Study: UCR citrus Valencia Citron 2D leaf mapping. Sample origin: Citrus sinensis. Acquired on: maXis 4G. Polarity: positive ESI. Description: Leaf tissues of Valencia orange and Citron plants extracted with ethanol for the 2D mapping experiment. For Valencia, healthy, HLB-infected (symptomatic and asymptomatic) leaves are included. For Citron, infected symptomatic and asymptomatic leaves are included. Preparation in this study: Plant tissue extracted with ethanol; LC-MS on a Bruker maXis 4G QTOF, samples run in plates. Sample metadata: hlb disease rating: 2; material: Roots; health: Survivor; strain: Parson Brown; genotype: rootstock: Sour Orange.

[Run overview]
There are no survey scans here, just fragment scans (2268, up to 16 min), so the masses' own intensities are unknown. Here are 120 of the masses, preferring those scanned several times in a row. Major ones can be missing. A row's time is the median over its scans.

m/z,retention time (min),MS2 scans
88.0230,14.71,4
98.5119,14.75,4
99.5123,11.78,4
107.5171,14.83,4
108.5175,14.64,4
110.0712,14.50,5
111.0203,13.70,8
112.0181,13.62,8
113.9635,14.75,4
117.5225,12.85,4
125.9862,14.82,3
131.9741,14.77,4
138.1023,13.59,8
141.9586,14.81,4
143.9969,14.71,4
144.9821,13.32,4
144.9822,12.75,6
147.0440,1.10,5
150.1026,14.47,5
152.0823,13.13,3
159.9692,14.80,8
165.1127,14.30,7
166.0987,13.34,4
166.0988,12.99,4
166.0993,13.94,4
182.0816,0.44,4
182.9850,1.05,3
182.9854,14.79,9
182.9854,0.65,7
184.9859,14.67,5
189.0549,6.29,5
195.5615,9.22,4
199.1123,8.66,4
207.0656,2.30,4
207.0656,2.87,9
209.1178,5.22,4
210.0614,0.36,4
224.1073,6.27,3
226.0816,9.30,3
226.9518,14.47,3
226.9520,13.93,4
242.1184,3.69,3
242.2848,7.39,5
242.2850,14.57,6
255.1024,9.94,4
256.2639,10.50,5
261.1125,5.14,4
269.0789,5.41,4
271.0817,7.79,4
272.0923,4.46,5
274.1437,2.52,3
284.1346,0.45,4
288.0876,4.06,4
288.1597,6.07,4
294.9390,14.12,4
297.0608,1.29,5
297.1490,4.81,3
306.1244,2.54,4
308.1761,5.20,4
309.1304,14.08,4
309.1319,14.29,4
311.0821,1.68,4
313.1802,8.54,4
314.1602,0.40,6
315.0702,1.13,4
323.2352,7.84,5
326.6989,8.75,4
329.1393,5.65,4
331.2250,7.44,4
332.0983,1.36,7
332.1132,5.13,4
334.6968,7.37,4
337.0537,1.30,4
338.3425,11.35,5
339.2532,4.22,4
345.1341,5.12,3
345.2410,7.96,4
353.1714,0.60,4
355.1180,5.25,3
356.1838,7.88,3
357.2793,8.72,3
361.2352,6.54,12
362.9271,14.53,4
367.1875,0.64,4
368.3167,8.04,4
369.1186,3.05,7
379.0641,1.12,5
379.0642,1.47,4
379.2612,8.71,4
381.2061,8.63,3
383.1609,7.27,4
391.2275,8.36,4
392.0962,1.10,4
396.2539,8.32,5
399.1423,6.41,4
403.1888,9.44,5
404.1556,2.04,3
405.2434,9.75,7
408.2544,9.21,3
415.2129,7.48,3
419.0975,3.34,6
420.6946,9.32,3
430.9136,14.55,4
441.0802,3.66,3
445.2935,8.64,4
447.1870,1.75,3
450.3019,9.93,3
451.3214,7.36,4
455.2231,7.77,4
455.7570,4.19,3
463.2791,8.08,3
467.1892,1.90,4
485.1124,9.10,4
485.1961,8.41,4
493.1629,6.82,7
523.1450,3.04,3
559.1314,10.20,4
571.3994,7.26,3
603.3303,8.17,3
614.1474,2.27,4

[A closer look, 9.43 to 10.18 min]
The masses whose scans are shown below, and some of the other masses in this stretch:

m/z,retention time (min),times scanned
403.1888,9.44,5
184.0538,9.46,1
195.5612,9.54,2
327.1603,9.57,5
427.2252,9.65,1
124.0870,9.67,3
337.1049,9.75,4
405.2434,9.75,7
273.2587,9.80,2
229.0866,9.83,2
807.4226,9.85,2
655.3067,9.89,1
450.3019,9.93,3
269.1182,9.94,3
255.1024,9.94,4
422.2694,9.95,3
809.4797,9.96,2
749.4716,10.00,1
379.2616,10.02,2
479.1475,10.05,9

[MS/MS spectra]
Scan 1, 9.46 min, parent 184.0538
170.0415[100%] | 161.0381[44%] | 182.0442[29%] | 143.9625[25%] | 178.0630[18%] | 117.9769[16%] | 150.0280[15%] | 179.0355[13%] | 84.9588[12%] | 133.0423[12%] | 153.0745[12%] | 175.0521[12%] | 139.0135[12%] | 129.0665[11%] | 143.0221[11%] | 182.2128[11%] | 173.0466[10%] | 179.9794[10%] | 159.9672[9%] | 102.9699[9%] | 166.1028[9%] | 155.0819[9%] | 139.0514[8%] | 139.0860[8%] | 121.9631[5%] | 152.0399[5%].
No confident formula. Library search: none.

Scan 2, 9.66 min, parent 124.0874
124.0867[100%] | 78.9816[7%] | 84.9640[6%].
The ion is C6H10N3+. A better scan would help confirm this.

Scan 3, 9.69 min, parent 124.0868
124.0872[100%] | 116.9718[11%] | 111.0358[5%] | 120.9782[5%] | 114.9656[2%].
Tentative composition C6H10N3+. A better scan would help confirm this.

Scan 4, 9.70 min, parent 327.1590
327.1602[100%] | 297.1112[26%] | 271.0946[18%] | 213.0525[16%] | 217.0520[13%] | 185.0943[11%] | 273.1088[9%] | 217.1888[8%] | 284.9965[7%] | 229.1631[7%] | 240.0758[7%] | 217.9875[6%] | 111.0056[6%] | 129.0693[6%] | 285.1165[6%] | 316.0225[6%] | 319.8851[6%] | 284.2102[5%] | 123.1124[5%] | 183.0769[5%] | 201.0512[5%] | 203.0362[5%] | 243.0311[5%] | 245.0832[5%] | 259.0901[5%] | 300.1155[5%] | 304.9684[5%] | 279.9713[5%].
The ion is C20H23O4+. A better scan would help confirm this.

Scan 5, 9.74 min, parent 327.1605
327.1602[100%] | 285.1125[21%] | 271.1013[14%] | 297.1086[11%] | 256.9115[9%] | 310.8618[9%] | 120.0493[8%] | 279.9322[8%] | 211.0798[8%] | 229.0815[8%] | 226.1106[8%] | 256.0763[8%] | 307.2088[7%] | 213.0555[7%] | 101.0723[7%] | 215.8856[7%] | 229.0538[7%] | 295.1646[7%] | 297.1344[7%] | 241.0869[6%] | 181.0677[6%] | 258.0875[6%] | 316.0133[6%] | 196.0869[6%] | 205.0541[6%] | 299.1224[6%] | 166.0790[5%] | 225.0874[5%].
Tentative composition C20H23O4+. A better scan would help confirm this.

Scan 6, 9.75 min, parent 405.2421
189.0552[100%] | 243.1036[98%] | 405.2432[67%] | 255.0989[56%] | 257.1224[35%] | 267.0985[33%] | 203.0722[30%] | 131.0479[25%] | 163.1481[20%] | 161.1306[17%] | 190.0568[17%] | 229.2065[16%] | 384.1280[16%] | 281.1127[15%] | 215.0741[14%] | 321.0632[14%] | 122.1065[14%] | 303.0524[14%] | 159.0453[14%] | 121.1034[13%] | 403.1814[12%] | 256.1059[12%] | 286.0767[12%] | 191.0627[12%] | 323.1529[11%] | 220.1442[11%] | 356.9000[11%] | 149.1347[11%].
Fragments with one fitting formula: 163.1481 C12H19+. No confident formula. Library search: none.

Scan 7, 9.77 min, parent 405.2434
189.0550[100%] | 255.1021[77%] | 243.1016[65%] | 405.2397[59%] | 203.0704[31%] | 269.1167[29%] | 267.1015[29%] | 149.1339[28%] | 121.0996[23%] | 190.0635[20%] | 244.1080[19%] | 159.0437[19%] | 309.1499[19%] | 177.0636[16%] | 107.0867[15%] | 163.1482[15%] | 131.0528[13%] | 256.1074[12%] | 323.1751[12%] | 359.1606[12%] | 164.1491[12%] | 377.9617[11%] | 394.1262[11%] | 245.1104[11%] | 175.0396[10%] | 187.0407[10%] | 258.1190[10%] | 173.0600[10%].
Fragments with one fitting formula: 163.1482 C12H19+. No confident formula. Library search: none.

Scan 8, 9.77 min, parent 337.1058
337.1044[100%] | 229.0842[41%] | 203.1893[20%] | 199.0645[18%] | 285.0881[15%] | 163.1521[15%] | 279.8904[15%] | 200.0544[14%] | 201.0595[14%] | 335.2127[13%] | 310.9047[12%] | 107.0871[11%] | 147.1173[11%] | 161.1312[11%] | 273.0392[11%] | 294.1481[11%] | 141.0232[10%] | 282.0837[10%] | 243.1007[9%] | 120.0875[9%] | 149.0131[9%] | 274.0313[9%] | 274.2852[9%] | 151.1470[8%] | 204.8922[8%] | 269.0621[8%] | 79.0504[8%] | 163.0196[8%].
Tentative composition C18H18NaO5+.

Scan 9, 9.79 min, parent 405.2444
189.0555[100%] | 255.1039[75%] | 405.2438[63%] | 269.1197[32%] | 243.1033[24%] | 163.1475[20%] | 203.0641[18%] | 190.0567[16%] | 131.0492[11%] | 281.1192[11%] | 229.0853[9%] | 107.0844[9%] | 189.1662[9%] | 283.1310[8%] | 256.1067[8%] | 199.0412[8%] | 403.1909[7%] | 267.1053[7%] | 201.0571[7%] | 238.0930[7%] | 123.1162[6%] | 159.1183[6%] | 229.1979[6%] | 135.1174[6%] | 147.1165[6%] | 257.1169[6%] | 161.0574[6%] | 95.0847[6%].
Fragments with one fitting formula: 163.1475 C12H19+, 147.1165 C11H15+, 135.1174 C10H15+, 123.1162 C9H15+. No confident formula. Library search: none.

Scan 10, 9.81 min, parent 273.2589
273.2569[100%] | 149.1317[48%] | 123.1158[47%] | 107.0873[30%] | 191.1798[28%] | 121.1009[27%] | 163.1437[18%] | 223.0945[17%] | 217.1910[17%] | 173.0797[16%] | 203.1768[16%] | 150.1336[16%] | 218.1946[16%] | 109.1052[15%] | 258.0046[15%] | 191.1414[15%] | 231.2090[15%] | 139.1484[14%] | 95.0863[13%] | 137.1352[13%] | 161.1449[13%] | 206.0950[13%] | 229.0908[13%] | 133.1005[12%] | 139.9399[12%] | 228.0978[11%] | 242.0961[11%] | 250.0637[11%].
The ion is C20H33+. Some main peaks are unassigned, so the spectrum may be mixed.

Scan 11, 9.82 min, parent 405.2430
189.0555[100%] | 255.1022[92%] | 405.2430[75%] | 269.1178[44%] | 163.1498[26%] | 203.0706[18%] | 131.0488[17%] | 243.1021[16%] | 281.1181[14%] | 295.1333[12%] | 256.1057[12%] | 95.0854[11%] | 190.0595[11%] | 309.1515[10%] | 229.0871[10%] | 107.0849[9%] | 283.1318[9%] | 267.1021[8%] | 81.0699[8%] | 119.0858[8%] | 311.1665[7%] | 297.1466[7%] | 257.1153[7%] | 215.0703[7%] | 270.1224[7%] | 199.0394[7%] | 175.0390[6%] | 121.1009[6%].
Fragments with one fitting formula: 121.1009 C9H13+, 119.0858 C9H11+, 107.0849 C8H11+, 95.0854 C7H11+, 81.0699 C6H9+. No confident formula. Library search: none.

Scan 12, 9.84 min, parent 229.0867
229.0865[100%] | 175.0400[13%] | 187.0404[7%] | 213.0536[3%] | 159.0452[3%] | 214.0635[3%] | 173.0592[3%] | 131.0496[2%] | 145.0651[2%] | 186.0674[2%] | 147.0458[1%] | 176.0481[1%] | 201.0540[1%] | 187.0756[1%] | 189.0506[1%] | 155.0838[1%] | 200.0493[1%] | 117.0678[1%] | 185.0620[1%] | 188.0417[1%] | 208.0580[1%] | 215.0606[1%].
The ion is C14H13O3+. A better scan would help confirm this.

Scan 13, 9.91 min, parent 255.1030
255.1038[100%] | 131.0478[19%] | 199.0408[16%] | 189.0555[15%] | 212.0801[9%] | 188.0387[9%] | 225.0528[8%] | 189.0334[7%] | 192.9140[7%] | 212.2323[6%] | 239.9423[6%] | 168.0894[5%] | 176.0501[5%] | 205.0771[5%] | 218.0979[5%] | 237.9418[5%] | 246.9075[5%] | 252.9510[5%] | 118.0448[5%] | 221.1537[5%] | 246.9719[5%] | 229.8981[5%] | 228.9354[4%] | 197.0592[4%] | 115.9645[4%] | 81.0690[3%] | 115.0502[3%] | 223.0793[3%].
Losses from the precursor: C4H8 to 199.0408. No confident formula. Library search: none.

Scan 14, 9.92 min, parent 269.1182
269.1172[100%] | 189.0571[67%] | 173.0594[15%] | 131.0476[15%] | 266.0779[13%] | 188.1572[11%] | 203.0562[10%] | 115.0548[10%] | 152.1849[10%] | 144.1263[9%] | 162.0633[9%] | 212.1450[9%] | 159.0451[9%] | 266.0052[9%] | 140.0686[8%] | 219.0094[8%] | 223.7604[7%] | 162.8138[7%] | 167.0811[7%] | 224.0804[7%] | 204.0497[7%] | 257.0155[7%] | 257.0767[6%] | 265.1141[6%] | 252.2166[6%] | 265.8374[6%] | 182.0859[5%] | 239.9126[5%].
Tentative composition C17H17O3+. A better scan would help confirm this.

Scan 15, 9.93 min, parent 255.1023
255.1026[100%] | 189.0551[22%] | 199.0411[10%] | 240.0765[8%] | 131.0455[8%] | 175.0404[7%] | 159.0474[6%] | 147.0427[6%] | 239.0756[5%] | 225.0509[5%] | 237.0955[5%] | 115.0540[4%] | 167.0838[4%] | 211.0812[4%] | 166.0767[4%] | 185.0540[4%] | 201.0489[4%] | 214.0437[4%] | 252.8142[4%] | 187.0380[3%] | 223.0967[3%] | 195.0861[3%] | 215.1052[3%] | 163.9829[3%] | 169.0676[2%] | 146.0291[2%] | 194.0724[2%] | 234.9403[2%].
The ion is C16H15O3+.

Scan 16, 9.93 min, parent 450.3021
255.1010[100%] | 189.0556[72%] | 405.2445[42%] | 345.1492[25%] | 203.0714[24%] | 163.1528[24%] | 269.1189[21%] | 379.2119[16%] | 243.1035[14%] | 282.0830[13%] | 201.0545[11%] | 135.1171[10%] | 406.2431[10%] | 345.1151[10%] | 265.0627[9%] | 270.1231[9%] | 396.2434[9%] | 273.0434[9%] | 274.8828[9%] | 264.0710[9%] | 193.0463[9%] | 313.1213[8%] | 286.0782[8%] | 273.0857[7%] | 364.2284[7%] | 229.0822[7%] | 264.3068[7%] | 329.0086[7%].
Tentative composition C29H40NO3+. A better scan would help confirm this.

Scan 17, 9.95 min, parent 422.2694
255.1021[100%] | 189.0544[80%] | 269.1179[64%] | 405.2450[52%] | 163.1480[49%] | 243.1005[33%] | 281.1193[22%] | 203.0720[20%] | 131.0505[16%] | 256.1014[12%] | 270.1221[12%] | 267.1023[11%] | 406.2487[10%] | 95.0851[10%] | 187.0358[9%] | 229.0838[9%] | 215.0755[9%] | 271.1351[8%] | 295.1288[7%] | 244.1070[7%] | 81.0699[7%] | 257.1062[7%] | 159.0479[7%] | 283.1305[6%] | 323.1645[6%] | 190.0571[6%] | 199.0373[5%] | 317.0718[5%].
Formula candidates: C27H36NO3+, score 0.81. Assuming C27H36NO3+: fragments: 323.1645 C21H23O3+, 269.1179 C17H17O3+, 267.1023 C17H15O3+, 255.1021 C16H15O3+, 243.1005 C15H15O3+, 189.0544 C11H9O3+, 163.1480 C12H19+, 95.0851 C7H11+, 81.0699 C6H9+. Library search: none.

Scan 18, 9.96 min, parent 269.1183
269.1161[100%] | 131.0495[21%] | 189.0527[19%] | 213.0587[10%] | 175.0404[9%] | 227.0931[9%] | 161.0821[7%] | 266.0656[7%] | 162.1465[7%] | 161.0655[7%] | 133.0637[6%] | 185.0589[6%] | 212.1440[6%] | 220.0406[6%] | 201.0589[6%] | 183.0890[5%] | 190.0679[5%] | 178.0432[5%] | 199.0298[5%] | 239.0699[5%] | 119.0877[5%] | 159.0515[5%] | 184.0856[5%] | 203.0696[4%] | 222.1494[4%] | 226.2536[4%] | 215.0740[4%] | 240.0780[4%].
Tentative composition C17H17O3+.

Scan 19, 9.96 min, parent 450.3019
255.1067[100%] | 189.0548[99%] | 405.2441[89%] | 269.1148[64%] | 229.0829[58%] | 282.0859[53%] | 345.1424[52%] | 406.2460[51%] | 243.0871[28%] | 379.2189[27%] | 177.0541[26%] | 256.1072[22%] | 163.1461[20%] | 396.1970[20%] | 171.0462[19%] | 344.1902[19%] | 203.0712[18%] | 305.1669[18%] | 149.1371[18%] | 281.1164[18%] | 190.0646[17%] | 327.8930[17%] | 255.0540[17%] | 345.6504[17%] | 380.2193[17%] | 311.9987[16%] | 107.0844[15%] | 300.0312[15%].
Tentative composition C29H40NO3+. A better scan would help confirm this. Some main peaks are unassigned, so the spectrum may be mixed.

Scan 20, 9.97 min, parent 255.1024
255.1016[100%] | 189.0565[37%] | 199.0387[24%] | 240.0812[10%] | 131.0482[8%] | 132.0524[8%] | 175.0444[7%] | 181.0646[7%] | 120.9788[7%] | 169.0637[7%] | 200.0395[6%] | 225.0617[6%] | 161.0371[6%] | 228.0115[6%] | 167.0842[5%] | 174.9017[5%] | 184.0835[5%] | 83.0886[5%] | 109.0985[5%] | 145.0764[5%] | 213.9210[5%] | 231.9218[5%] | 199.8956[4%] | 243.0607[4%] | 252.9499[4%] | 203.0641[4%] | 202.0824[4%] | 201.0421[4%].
The ion is C16H15O3+. A better scan would help confirm this.

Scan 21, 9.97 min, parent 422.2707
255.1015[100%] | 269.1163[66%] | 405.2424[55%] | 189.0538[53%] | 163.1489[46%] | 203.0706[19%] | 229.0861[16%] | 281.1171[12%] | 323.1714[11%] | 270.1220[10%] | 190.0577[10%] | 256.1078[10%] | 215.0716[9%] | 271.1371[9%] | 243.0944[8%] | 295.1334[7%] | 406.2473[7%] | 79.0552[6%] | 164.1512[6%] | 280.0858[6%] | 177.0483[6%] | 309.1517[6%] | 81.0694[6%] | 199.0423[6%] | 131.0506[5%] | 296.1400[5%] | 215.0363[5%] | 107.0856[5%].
Losses from the precursor: NH3 to 405.2424. Fragments with one fitting formula: 81.0694 C6H9+. Formula candidates: C27H36NO3+, score 0.41; C19H40N3O5S+, score 0.11. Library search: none.

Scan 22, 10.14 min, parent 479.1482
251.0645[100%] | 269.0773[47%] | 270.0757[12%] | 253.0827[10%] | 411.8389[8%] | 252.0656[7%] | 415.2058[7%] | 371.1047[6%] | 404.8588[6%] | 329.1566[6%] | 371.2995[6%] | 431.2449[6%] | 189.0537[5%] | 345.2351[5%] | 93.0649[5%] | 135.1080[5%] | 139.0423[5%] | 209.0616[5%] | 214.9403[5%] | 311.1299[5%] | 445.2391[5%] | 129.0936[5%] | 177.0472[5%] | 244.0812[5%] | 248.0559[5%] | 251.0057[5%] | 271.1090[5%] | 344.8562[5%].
Tentative composition C28H24NaO6+. This spectrum alone may not be enough to confirm it. Some main peaks are unassigned, so the spectrum may be mixed.

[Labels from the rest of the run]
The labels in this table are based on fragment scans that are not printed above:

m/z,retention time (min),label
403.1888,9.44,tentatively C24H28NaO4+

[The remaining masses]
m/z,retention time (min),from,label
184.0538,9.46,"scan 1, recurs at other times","not assigned (perhaps background, or a peak's tail)"
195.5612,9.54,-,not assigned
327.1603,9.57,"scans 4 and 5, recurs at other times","probably C20H23O4+ (perhaps background, or a peak's tail)"
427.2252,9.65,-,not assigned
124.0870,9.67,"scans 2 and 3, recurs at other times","probably C6H10N3+ (perhaps background, or a peak's tail)"
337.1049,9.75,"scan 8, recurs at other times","tentatively C18H18NaO5+ (perhaps background, or a peak's tail)"
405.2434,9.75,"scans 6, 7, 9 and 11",not assigned
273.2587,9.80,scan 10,probably C20H33+ (the spectrum may be mixed)
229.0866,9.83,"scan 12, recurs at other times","probably C14H13O3+ (perhaps background, or a peak's tail)"
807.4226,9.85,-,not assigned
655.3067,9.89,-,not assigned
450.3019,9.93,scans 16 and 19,tentatively C29H40NO3+
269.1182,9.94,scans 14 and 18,tentatively C17H17O3+
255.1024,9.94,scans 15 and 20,probably C16H15O3+
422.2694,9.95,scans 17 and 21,not assigned
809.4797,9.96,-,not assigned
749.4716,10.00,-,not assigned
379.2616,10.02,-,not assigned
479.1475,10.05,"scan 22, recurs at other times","tentatively C28H24NaO6+ (the spectrum may be mixed) (perhaps background, or a peak's tail)"